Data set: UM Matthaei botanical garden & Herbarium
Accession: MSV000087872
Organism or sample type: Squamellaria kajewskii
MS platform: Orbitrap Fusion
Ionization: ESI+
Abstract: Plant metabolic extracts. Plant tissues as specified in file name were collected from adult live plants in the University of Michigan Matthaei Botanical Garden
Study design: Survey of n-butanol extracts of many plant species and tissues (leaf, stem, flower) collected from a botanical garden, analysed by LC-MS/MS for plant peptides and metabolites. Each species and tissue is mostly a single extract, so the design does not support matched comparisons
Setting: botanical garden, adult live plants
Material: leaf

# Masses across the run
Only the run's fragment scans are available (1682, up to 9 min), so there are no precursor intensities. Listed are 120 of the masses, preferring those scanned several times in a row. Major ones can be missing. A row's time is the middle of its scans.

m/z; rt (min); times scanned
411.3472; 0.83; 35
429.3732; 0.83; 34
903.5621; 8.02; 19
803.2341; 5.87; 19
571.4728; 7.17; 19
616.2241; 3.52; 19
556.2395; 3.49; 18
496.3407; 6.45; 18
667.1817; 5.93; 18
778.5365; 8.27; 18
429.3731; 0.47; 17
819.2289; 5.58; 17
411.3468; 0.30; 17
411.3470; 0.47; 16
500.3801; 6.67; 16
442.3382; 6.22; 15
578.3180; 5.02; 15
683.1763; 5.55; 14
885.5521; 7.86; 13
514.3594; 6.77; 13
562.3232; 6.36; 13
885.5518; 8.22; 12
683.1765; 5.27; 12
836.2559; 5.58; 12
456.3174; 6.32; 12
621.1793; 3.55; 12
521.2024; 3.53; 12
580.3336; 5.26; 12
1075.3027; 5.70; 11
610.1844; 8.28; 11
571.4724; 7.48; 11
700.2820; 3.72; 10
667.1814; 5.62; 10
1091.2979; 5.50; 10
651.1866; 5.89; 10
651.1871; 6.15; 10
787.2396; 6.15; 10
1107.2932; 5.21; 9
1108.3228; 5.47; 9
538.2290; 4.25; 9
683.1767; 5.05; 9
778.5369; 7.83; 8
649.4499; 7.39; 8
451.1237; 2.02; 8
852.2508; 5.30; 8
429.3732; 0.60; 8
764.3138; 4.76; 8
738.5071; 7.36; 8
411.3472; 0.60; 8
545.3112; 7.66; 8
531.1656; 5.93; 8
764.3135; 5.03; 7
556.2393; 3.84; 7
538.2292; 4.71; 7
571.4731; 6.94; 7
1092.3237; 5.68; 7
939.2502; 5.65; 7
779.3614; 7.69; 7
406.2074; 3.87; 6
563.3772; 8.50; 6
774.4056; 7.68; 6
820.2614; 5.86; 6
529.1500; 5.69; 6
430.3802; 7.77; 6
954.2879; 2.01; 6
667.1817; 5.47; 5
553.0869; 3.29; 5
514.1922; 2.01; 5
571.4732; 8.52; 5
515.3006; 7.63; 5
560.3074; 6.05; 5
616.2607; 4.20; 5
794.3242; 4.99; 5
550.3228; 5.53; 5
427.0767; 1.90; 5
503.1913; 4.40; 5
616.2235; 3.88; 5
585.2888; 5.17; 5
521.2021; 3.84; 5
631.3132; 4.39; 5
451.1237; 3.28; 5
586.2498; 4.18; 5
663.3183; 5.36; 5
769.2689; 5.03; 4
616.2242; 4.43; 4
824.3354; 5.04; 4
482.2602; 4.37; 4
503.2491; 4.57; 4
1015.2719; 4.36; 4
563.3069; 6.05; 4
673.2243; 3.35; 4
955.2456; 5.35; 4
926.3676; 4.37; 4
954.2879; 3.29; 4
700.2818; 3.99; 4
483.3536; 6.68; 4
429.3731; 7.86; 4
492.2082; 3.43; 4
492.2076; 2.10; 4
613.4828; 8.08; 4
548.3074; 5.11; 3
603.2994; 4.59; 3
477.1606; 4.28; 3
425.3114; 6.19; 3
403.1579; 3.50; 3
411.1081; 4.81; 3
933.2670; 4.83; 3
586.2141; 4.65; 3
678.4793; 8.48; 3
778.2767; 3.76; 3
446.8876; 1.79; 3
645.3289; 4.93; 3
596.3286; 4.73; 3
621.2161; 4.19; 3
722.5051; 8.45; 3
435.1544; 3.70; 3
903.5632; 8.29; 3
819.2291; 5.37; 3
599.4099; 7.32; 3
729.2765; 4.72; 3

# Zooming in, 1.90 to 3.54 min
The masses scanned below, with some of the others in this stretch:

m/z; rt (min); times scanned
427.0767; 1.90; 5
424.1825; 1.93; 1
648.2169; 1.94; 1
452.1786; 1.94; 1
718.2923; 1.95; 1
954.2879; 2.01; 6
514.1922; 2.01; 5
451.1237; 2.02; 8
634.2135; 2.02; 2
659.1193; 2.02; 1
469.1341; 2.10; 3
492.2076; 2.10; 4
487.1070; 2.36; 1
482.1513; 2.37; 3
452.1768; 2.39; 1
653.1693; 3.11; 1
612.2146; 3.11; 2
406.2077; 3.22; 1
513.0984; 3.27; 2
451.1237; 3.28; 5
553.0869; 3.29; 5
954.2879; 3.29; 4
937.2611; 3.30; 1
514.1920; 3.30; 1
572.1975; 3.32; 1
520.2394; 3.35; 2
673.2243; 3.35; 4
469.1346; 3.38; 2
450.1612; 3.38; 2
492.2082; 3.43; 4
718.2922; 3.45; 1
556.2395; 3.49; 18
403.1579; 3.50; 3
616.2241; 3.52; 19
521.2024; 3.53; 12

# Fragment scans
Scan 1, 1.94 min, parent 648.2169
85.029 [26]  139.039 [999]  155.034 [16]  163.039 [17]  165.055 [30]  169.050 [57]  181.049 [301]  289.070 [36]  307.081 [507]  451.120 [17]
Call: By mass alone: 169.050 C8H9O4+, 139.039 C7H7O3+.

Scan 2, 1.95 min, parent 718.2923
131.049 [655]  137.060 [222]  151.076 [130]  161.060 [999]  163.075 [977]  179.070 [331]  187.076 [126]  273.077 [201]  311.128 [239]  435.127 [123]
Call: Likely formula C32H44O17 ([M+NH4]+, ion C32H48NO17+).
Peaks: 131.049 C9H7O+ | 137.060 C8H9O2+ | 151.076 C9H11O2+ | 161.060 C10H9O2+ | 163.075 C10H11O2+ | 179.070 C10H11O3+ | 187.076 C12H11O2+ | 273.077 C15H13O5+ | 311.128 C19H19O4+
Structure candidates for C32H44O17 [M+NH4]+, most likely first: COc1cc(C=CCOC2OC(CO)C(O)C(O)C2O)ccc1OC(CO)C(O)c1ccc(OC2OC(CO)C(O)C(O)C2O)c(OC)c1 (0.14) | COc1cc(C=CCO)ccc1OC(CO)C(OC1OC(CO)C(O)C(O)C1O)c1ccc(OC2OC(CO)C(O)C(O)C2O)c(OC)c1 (in silico) (0.03) | other (0.83)

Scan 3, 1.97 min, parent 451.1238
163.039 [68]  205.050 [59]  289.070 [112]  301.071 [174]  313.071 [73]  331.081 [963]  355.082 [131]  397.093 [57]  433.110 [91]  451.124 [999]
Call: Likely formula C21H22O11 ([M+H]+, ion C21H23O11+).
Peaks: 163.039 C9H7O3+ | 205.050 C11H9O4+ | 301.071 C16H13O6+ (loss of C5H10O5) | 313.071 C17H13O6+ (loss of C4H10O5) | 331.081 C17H15O7+ (loss of C4H8O4) | 355.082 C19H15O7+ | 397.093 C21H17O8+ (loss of 3 H2O) | 451.124 precursor

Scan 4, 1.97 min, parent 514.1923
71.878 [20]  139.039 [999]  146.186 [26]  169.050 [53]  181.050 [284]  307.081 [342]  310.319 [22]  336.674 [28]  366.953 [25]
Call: Likely formula C23H28O12 ([M+NH4]+, ion C23H32NO12+).
Peaks: 139.039 C7H7O3+ | 169.050 C8H9O4+ | 181.050 C9H9O4+ | 307.081 C15H15O7+

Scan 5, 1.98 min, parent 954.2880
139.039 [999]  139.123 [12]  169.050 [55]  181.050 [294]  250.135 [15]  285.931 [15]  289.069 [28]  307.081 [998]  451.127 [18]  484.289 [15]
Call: Best ion formula, uncertain: C42H52NO24+. This ion alone may not settle the call.
Peaks: 139.039 C7H7O3+ | 169.050 C8H9O4+ | 181.050 C9H9O4+ | 307.081 C15H15O7+

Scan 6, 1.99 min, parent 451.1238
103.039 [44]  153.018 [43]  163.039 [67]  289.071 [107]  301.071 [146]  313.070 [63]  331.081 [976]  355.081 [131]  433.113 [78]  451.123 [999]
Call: Likely formula C21H22O11 ([M+H]+, ion C21H23O11+).
Peaks: 103.039 C4H7O3+ | 153.018 C7H5O4+ | 163.039 C9H7O3+ | 289.071 C15H13O6+ (loss of C6H10O5) | 301.071 C16H13O6+ (loss of C5H10O5) | 313.070 C17H13O6+ (loss of C4H10O5) | 331.081 C17H15O7+ (loss of C4H8O4) | 355.081 C19H15O7+ | 433.113 C21H21O10+ (loss of H2O) | 451.123 precursor

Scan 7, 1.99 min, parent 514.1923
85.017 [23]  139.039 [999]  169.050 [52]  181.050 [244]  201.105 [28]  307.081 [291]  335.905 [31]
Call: Likely formula C23H28O12 ([M+NH4]+, ion C23H32NO12+).
Peaks: 139.039 C7H7O3+ | 169.050 C8H9O4+ | 181.050 C9H9O4+ | 307.081 C15H15O7+

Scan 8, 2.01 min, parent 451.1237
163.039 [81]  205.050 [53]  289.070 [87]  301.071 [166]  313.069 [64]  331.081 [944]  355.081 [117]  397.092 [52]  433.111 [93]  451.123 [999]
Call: Likely formula C21H22O11 ([M+H]+, ion C21H23O11+).
Peaks: 163.039 C9H7O3+ | 205.050 C11H9O4+ | 289.070 C15H13O6+ (loss of C6H10O5) | 301.071 C16H13O6+ (loss of C5H10O5) | 331.081 C17H15O7+ (loss of C4H8O4) | 355.081 C19H15O7+ | 397.092 C21H17O8+ (loss of 3 H2O) | 451.123 precursor

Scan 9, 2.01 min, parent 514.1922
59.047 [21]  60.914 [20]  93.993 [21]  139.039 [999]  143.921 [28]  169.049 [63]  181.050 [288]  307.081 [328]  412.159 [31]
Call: Likely formula C23H28O12 ([M+NH4]+, ion C23H32NO12+).
Peaks: 139.039 C7H7O3+ | 169.049 C8H9O4+ | 181.050 C9H9O4+ | 307.081 C15H15O7+

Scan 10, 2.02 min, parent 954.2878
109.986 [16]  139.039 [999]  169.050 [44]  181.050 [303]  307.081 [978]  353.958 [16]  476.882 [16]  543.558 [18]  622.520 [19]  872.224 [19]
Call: Likely formula C21H24O12 ([2M+NH4]+, ion C42H52NO24+). Class: Flavonoids. This ion alone may not settle the call.
Peaks: 139.039 C7H7O3+ | 169.050 C8H9O4+ | 181.050 C9H9O4+ | 307.081 C15H15O7+

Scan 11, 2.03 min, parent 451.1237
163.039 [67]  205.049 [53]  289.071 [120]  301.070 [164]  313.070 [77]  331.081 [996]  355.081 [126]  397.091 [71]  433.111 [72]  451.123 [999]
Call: Likely formula C21H22O11 ([M+H]+, ion C21H23O11+).
Peaks: 163.039 C9H7O3+ | 205.049 C11H9O4+ | 289.071 C15H13O6+ (loss of C6H10O5) | 301.070 C16H13O6+ (loss of C5H10O5) | 331.081 C17H15O7+ (loss of C4H8O4) | 355.081 C19H15O7+ | 451.123 precursor

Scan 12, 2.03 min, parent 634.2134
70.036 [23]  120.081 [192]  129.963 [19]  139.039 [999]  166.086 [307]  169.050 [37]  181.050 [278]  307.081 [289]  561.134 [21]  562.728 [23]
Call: Candidate ion formulas, none certain: C30H36NO14+, score 0.83. Assuming C30H36NO14+: assigned product ions: 307.081 C15H15O7+, 181.050 C9H9O4+, 166.086 C9H12NO2+, 139.039 C7H7O3+.

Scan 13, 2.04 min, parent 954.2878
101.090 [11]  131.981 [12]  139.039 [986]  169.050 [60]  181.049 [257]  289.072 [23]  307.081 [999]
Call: Likely formula C21H24O12 ([2M+NH4]+, ion C42H52NO24+). Class: Flavonoids. This ion alone may not settle the call.
Peaks: 139.039 C7H7O3+ | 169.050 C8H9O4+ | 181.049 C9H9O4+ | 307.081 C15H15O7+

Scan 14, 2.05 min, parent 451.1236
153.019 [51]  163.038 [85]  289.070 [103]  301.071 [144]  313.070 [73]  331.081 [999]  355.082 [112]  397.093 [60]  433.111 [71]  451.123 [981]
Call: Likely formula C21H22O11 ([M+H]+, ion C21H23O11+).
Peaks: 153.019 C7H5O4+ | 163.038 C9H7O3+ | 289.070 C15H13O6+ (loss of C6H10O5) | 301.071 C16H13O6+ (loss of C5H10O5) | 313.070 C17H13O6+ (loss of C4H10O5) | 331.081 C17H15O7+ (loss of C4H8O4) | 355.082 C19H15O7+ | 397.093 C21H17O8+ (loss of 3 H2O) | 451.123 precursor

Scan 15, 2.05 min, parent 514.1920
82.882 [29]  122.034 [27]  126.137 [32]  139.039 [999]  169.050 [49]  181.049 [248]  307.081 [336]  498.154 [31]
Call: Likely formula C23H28O12 ([M+NH4]+, ion C23H32NO12+).
Peaks: 139.039 C7H7O3+ | 169.050 C8H9O4+ | 181.049 C9H9O4+ | 307.081 C15H15O7+

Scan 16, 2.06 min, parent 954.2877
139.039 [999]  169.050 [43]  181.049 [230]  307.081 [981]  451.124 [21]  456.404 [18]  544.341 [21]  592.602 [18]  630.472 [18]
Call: Likely formula C21H24O12 ([2M+NH4]+, ion C42H52NO24+). This ion alone may not settle the call.
Peaks: 139.039 C7H7O3+ | 169.050 C8H9O4+ | 181.049 C9H9O4+ | 307.081 C15H15O7+

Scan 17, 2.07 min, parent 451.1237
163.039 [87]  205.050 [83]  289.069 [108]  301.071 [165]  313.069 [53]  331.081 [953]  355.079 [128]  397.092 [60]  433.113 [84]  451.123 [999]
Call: Likely formula C21H22O11 ([M+H]+, ion C21H23O11+).
Peaks: 163.039 C9H7O3+ | 205.050 C11H9O4+ | 301.071 C16H13O6+ (loss of C5H10O5) | 331.081 C17H15O7+ (loss of C4H8O4) | 397.092 C21H17O8+ (loss of 3 H2O) | 433.113 C21H21O10+ (loss of H2O) | 451.123 precursor

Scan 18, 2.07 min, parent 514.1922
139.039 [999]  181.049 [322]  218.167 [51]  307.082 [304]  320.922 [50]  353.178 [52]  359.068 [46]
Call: Likely formula C23H28O12 ([M+NH4]+, ion C23H32NO12+).
Peaks: 139.039 C7H7O3+ | 181.049 C9H9O4+ | 307.082 C15H15O7+

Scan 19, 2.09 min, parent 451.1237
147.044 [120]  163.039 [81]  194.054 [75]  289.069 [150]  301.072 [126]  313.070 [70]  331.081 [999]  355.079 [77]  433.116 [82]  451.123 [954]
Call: Likely formula C21H22O11 ([M+H]+, ion C21H23O11+).
Peaks: 147.044 C9H7O2+ | 163.039 C9H7O3+ | 313.070 C17H13O6+ (loss of C4H10O5) | 331.081 C17H15O7+ (loss of C4H8O4) | 451.123 precursor

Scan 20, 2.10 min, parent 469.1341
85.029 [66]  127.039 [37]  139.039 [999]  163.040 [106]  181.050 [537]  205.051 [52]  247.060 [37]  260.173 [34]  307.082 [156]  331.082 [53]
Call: Likely formula C21H24O12 ([M+H]+, ion C21H25O12+).
Peaks: 85.029 C4H5O2+ | 139.039 C7H7O3+ | 163.040 C9H7O3+ | 181.050 C9H9O4+ | 205.051 C11H9O4+ | 307.082 C15H15O7+ (loss of C6H10O5) | 331.082 C17H15O7+ (loss of C4H10O5)

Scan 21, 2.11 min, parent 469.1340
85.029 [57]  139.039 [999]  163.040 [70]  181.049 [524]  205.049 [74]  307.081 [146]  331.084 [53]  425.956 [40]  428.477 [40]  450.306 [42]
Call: Likely formula C21H24O12 ([M+H]+, ion C21H25O12+). Class: Flavonoids.
Peaks: 85.029 C4H5O2+ | 139.039 C7H7O3+ | 163.040 C9H7O3+ | 181.049 C9H9O4+ | 205.049 C11H9O4+ | 307.081 C15H15O7+ (loss of C6H10O5)

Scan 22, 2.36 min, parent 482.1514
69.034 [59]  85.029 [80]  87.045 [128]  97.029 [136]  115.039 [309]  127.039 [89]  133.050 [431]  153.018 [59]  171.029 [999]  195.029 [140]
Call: Likely formula C18H24O14 ([M+NH4]+, ion C18H28NO14+).
Peaks: 69.034 C4H5O+ | 85.029 C4H5O2+ | 87.045 C4H7O2+ | 97.029 C5H5O2+ | 115.039 C5H7O3+ | 127.039 C6H7O3+ | 133.050 C5H9O4+ | 153.018 C7H5O4+ | 171.029 C7H7O5+ | 195.029 C9H7O5+

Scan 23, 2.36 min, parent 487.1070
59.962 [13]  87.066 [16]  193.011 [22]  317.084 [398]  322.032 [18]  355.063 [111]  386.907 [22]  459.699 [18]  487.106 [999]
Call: Appears at about the same time as scan 22, and together they fit one molecule, C18H24O14, as [M+NH4]+ there and [M+Na]+ here. That would make the ion C18H24NaO14+.
Peaks: 193.011 C7H6NaO5+ | 317.084 C11H18NaO9+ (loss of C7H6O5) | 355.063 C13H16NaO10+ (loss of C5H8O4) | 487.106 precursor
Structure candidates for C18H24O14 [M+Na]+, most likely first: O=C(O)c1cc(O)c(O)c(OC2OC(COC3OCC(O)(CO)C3O)C(O)C(O)C2O)c1 (0.09) | O=C(OC1OC(COC2OCC(O)(CO)C2O)C(O)C(O)C1O)c1cc(O)c(O)c(O)c1 (in silico) (0.04) | other (0.87)

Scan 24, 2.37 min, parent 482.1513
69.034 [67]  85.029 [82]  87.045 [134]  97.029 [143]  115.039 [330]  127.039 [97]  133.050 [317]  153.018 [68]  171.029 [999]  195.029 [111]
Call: Likely formula C18H24O14 ([M+NH4]+, ion C18H28NO14+).
Peaks: 69.034 C4H5O+ | 85.029 C4H5O2+ | 87.045 C4H7O2+ | 97.029 C5H5O2+ | 115.039 C5H7O3+ | 127.039 C6H7O3+ | 133.050 C5H9O4+ | 153.018 C7H5O4+ | 171.029 C7H7O5+ | 195.029 C9H7O5+

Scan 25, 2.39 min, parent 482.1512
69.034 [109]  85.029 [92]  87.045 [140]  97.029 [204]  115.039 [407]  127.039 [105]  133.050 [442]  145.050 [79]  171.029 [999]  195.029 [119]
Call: Composition C18H28NO14+; not identified further.
Peaks: 69.034 C4H5O+ | 85.029 C4H5O2+ | 87.045 C4H7O2+ | 97.029 C5H5O2+ | 115.039 C5H7O3+ | 127.039 C6H7O3+ | 133.050 C5H9O4+ | 145.050 C6H9O4+ | 171.029 C7H7O5+ | 195.029 C9H7O5+

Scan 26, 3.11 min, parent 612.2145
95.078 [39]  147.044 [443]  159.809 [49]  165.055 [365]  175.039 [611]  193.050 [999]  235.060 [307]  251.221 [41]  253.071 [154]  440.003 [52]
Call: Composition C24H38NO17+; not identified further.
Peaks: 147.044 C9H7O2+ | 165.055 C9H9O3+ | 175.039 C10H7O3+ | 193.050 C10H9O4+ | 235.060 C12H11O5+ | 253.071 C12H13O6+

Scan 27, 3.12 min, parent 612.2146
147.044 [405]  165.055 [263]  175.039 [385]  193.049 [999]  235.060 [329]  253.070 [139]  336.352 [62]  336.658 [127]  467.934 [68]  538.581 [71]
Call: Likely formula C24H34O17 ([M+NH4]+, ion C24H38NO17+). Class: Prenol lipids.
Peaks: 147.044 C9H7O2+ | 165.055 C9H9O3+ | 175.039 C10H7O3+ | 193.049 C10H9O4+ | 235.060 C12H11O5+ | 253.070 C12H13O6+

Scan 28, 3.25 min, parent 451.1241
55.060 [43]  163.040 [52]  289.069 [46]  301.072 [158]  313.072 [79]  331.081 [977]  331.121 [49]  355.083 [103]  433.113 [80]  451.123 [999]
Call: Likely formula C21H22O11 ([M+H]+, ion C21H23O11+).
Peaks: 163.040 C9H7O3+ | 301.072 C16H13O6+ (loss of C5H10O5) | 331.081 C17H15O7+ (loss of C4H8O4) | 433.113 C21H21O10+ (loss of H2O) | 451.123 precursor

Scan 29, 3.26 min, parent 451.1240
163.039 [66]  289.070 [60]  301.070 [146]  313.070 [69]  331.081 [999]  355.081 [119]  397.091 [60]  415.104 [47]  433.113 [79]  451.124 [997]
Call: Likely formula C21H22O11 ([M+H]+, ion C21H23O11+).
Peaks: 163.039 C9H7O3+ | 289.070 C15H13O6+ (loss of C6H10O5) | 313.070 C17H13O6+ (loss of C4H10O5) | 331.081 C17H15O7+ (loss of C4H8O4) | 355.081 C19H15O7+ | 397.091 C21H17O8+ (loss of 3 H2O) | 415.104 C21H19O9+ (loss of 2 H2O) | 433.113 C21H21O10+ (loss of H2O) | 451.124 precursor

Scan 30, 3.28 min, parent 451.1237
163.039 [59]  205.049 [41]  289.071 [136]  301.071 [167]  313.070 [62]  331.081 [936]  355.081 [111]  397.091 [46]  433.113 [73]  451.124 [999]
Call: Likely formula C21H22O11 ([M+H]+, ion C21H23O11+).
Peaks: 163.039 C9H7O3+ | 205.049 C11H9O4+ | 289.071 C15H13O6+ (loss of C6H10O5) | 301.071 C16H13O6+ (loss of C5H10O5) | 331.081 C17H15O7+ (loss of C4H8O4) | 355.081 C19H15O7+ | 433.113 C21H21O10+ (loss of H2O) | 451.124 precursor

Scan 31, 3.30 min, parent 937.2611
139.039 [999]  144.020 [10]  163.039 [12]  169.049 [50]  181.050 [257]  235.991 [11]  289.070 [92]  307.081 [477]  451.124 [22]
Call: Best ion formula, uncertain: C42H49O24+.
Peaks: 139.039 C7H7O3+ | 169.049 C8H9O4+ | 181.050 C9H9O4+ | 289.070 C15H13O6+ | 307.081 C15H15O7+

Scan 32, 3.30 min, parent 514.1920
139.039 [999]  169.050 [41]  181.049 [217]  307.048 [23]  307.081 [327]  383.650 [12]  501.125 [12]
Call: Likely formula C23H28O12 ([M+NH4]+, ion C23H32NO12+). Class: Flavonoids.
Peaks: 139.039 C7H7O3+ | 169.050 C8H9O4+ | 181.049 C9H9O4+ | 307.081 C15H15O7+

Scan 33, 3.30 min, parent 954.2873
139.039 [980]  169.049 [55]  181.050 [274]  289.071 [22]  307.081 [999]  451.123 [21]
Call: Best ion formula, uncertain: C42H52NO24+. This ion alone may not settle the call.
Peaks: 139.039 C7H7O3+ | 169.049 C8H9O4+ | 181.050 C9H9O4+ | 307.081 C15H15O7+

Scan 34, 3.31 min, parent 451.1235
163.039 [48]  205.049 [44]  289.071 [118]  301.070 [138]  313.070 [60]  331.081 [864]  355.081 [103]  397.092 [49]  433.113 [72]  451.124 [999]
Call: Likely formula C21H22O11 ([M+H]+, ion C21H23O11+).
Peaks: 163.039 C9H7O3+ | 205.049 C11H9O4+ | 289.071 C15H13O6+ (loss of C6H10O5) | 301.070 C16H13O6+ (loss of C5H10O5) | 313.070 C17H13O6+ (loss of C4H10O5) | 331.081 C17H15O7+ (loss of C4H8O4) | 355.081 C19H15O7+ | 397.092 C21H17O8+ (loss of 3 H2O) | 433.113 C21H21O10+ (loss of H2O) | 451.124 precursor

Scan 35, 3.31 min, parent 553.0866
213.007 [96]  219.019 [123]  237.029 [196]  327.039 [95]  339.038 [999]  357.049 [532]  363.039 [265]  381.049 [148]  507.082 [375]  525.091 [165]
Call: Precursor loses CO to 525.091, CH2O2 to 507.082.

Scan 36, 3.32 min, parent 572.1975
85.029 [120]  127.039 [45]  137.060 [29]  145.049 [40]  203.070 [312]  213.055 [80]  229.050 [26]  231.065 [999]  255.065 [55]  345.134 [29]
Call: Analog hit: Mulberroside F | OCC1OC(Oc2cc(O)cc(-c3cc4ccc(OC5OC(CO)C(O)C(O)C5O)cc4o3)c2)C(O)C(O)C1O | [M+NH4]+ | delta -12.0000 | -C. Likely C25H30O14, observed as [M+NH4]+. The link is tentative.
Peaks: 85.029 C4H5O2+ | 127.039 C6H7O3+ | 145.049 C6H9O4+ | 203.070 C12H11O3+ | 231.065 C13H11O4+ | 255.065 C15H11O4+

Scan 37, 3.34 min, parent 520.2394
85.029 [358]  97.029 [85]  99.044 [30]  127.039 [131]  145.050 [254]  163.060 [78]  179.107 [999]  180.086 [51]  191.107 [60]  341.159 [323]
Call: Likely formula C23H34O12 ([M+NH4]+, ion C23H38NO12+). Class: Organooxygen compounds.
Peaks: 85.029 C4H5O2+ | 97.029 C5H5O2+ | 127.039 C6H7O3+ | 145.050 C6H9O4+ | 163.060 C6H11O5+ | 179.107 C11H15O2+ | 180.086 C6H14NO5+ | 191.107 C12H15O2+ | 341.159 C17H25O7+ (loss of C6H13NO5)

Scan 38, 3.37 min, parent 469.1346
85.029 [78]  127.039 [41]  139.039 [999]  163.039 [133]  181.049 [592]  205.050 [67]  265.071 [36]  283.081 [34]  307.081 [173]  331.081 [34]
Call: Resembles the [M+H]+ spectrum of Phloridzin (O=C(CCc1ccc(O)cc1)c1c(O)cc(O)cc1OC1OC(CO)C(O)C(O)C1O, m/z 437.1442); the precursor differs by +O2. That gives C21H24O12 ([M+H]+). The formula is firmer than the structure.
Peaks: 85.029 C4H5O2+ | 127.039 C6H7O3+ | 139.039 C7H7O3+ | 163.039 C9H7O3+ | 181.049 C9H9O4+ | 205.050 C11H9O4+ | 265.071 C13H13O6+ | 307.081 C15H15O7+ (loss of C6H10O5) | 331.081 C17H15O7+ (loss of C4H10O5)

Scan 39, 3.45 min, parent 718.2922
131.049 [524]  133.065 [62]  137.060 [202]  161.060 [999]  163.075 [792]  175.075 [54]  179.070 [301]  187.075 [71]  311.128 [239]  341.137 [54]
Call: Likely formula C32H44O17 ([M+NH4]+, ion C32H48NO17+).
Peaks: 131.049 C9H7O+ | 133.065 C9H9O+ | 137.060 C8H9O2+ | 161.060 C10H9O2+ | 163.075 C10H11O2+ | 175.075 C11H11O2+ | 179.070 C10H11O3+ | 187.075 C12H11O2+ | 311.128 C19H19O4+
Structure candidates for C32H44O17 [M+NH4]+, most likely first: COc1cc(C=CCOC2OC(CO)C(O)C(O)C2O)ccc1OC(CO)C(O)c1ccc(OC2OC(CO)C(O)C(O)C2O)c(OC)c1 (0.14) | COc1cc(C=CCO)ccc1OC(CO)C(OC1OC(CO)C(O)C(O)C1O)c1ccc(OC2OC(CO)C(O)C(O)C2O)c(OC)c1 (in silico) (0.03) | other (0.83)

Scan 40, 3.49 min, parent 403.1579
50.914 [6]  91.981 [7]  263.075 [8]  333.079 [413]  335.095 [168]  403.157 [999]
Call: [M+Na]+ of C16H28O10; a weak lead is C=CC(C)(C)OC1OC(COC2OCC(O)(CO)C2O)C(O)C(O)C1O or something close to it.
Peaks: 333.079 C11H18NaO10+ (loss of C5H10) | 335.095 C11H20NaO10+ (loss of C5H8) | 403.157 precursor
Structure candidates for C16H28O10 [M+Na]+, most likely first: C=CC(C)(C)OC1OC(COC2OCC(O)(CO)C2O)C(O)C(O)C1O (0.40) | Prenyl apiosyl-(1->6)-glucoside, CC(C)=CCOC1OC(COC2OCC(O)(CO)C2O)C(O)C(O)C1O (0.04) | other (0.56)

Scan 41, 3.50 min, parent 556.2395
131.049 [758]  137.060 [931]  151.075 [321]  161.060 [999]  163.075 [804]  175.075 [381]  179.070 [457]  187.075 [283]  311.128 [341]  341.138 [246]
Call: [M+NH4]+ of C26H34O12; a weak lead is COc1cc(C(OC2OC(CO)C(O)C(O)C2O)C(CO)Oc2ccc(C=CCO)cc2OC)ccc1O or something close to it.
Peaks: 131.049 C9H7O+ | 137.060 C8H9O2+ | 151.075 C9H11O2+ | 161.060 C10H9O2+ | 163.075 C10H11O2+ | 175.075 C11H11O2+ | 179.070 C10H11O3+ | 187.075 C12H11O2+

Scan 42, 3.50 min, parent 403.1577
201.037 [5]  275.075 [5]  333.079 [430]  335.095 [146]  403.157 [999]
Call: Best ion formula, uncertain: C16H28NaO10+.
Peaks: 333.079 C11H18NaO10+ (loss of C5H10) | 335.095 C11H20NaO10+ (loss of C5H8) | 403.157 precursor

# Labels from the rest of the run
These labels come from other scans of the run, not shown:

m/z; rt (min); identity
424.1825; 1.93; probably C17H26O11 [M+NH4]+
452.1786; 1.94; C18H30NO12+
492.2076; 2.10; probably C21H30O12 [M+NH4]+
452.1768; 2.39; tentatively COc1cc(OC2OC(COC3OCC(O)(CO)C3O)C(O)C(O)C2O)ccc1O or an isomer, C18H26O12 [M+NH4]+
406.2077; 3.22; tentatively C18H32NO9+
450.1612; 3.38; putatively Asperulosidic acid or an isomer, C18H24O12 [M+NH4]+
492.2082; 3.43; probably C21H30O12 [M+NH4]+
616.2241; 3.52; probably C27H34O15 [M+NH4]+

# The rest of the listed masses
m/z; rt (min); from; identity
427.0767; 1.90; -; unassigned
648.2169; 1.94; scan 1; unassigned
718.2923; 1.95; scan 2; probably C32H44O17 [M+NH4]+
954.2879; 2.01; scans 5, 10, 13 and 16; probably C21H24O12 [2M+NH4]+
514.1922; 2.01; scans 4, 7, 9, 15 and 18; probably C23H28O12 [M+NH4]+
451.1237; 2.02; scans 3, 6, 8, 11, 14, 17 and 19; probably C21H22O11 [M+H]+
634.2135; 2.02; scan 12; unassigned
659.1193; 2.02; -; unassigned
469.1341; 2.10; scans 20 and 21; probably C21H24O12 [M+H]+
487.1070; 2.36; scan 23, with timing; probably [M+Na]+ of the molecule that gives 482.1513 (C18H24O14)
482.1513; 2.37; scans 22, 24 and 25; probably C18H24O14 [M+NH4]+
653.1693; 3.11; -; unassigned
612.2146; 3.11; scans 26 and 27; probably C24H34O17 [M+NH4]+
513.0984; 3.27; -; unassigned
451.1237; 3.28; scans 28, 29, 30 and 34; probably C21H22O11 [M+H]+
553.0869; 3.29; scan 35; unassigned
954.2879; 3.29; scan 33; tentatively C42H52NO24+
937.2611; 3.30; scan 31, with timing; probably [2M+H]+ of the molecule that gives 469.1346 (C21H24O12)
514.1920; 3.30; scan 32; probably C23H28O12 [M+NH4]+
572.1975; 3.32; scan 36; probably C25H30O14 [M+NH4]+
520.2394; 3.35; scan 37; probably C23H34O12 [M+NH4]+
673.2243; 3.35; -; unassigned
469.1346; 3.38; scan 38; probably C21H24O12 [M+H]+
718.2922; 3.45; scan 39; probably C32H44O17 [M+NH4]+
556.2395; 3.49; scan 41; tentatively COc1cc(C(OC2OC(CO)C(O)C(O)C2O)C(CO)Oc2ccc(C=CCO)cc2OC)ccc1O or an isomer, C26H34O12 [M+NH4]+
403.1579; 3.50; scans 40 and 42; tentatively C=CC(C)(C)OC1OC(COC2OCC(O)(CO)C2O)C(O)C(O)C1O or an isomer, C16H28O10 [M+Na]+
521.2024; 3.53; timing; probably [M+H-H2O]+ of the molecule that gives 556.2395 (C26H34O12)

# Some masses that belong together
- At 2.37 min, 2 masses probably come from one molecule, C18H24O14: 482.1513 [M+NH4]+ and 487.1070 [M+Na]+.
- At 3.38 min, 2 masses probably come from one molecule, C21H24O12: 469.1346 [M+H]+ and 937.2611 [2M+H]+.
- At 3.49 min, 2 masses probably come from one molecule, tentatively COc1cc(C(OC2OC(CO)C(O)C(O)C2O)C(CO)Oc2ccc(C=CCO)cc2OC)ccc1O or an isomer (C26H34O12): 556.2395 [M+NH4]+ and 521.2024 [M+H-H2O]+.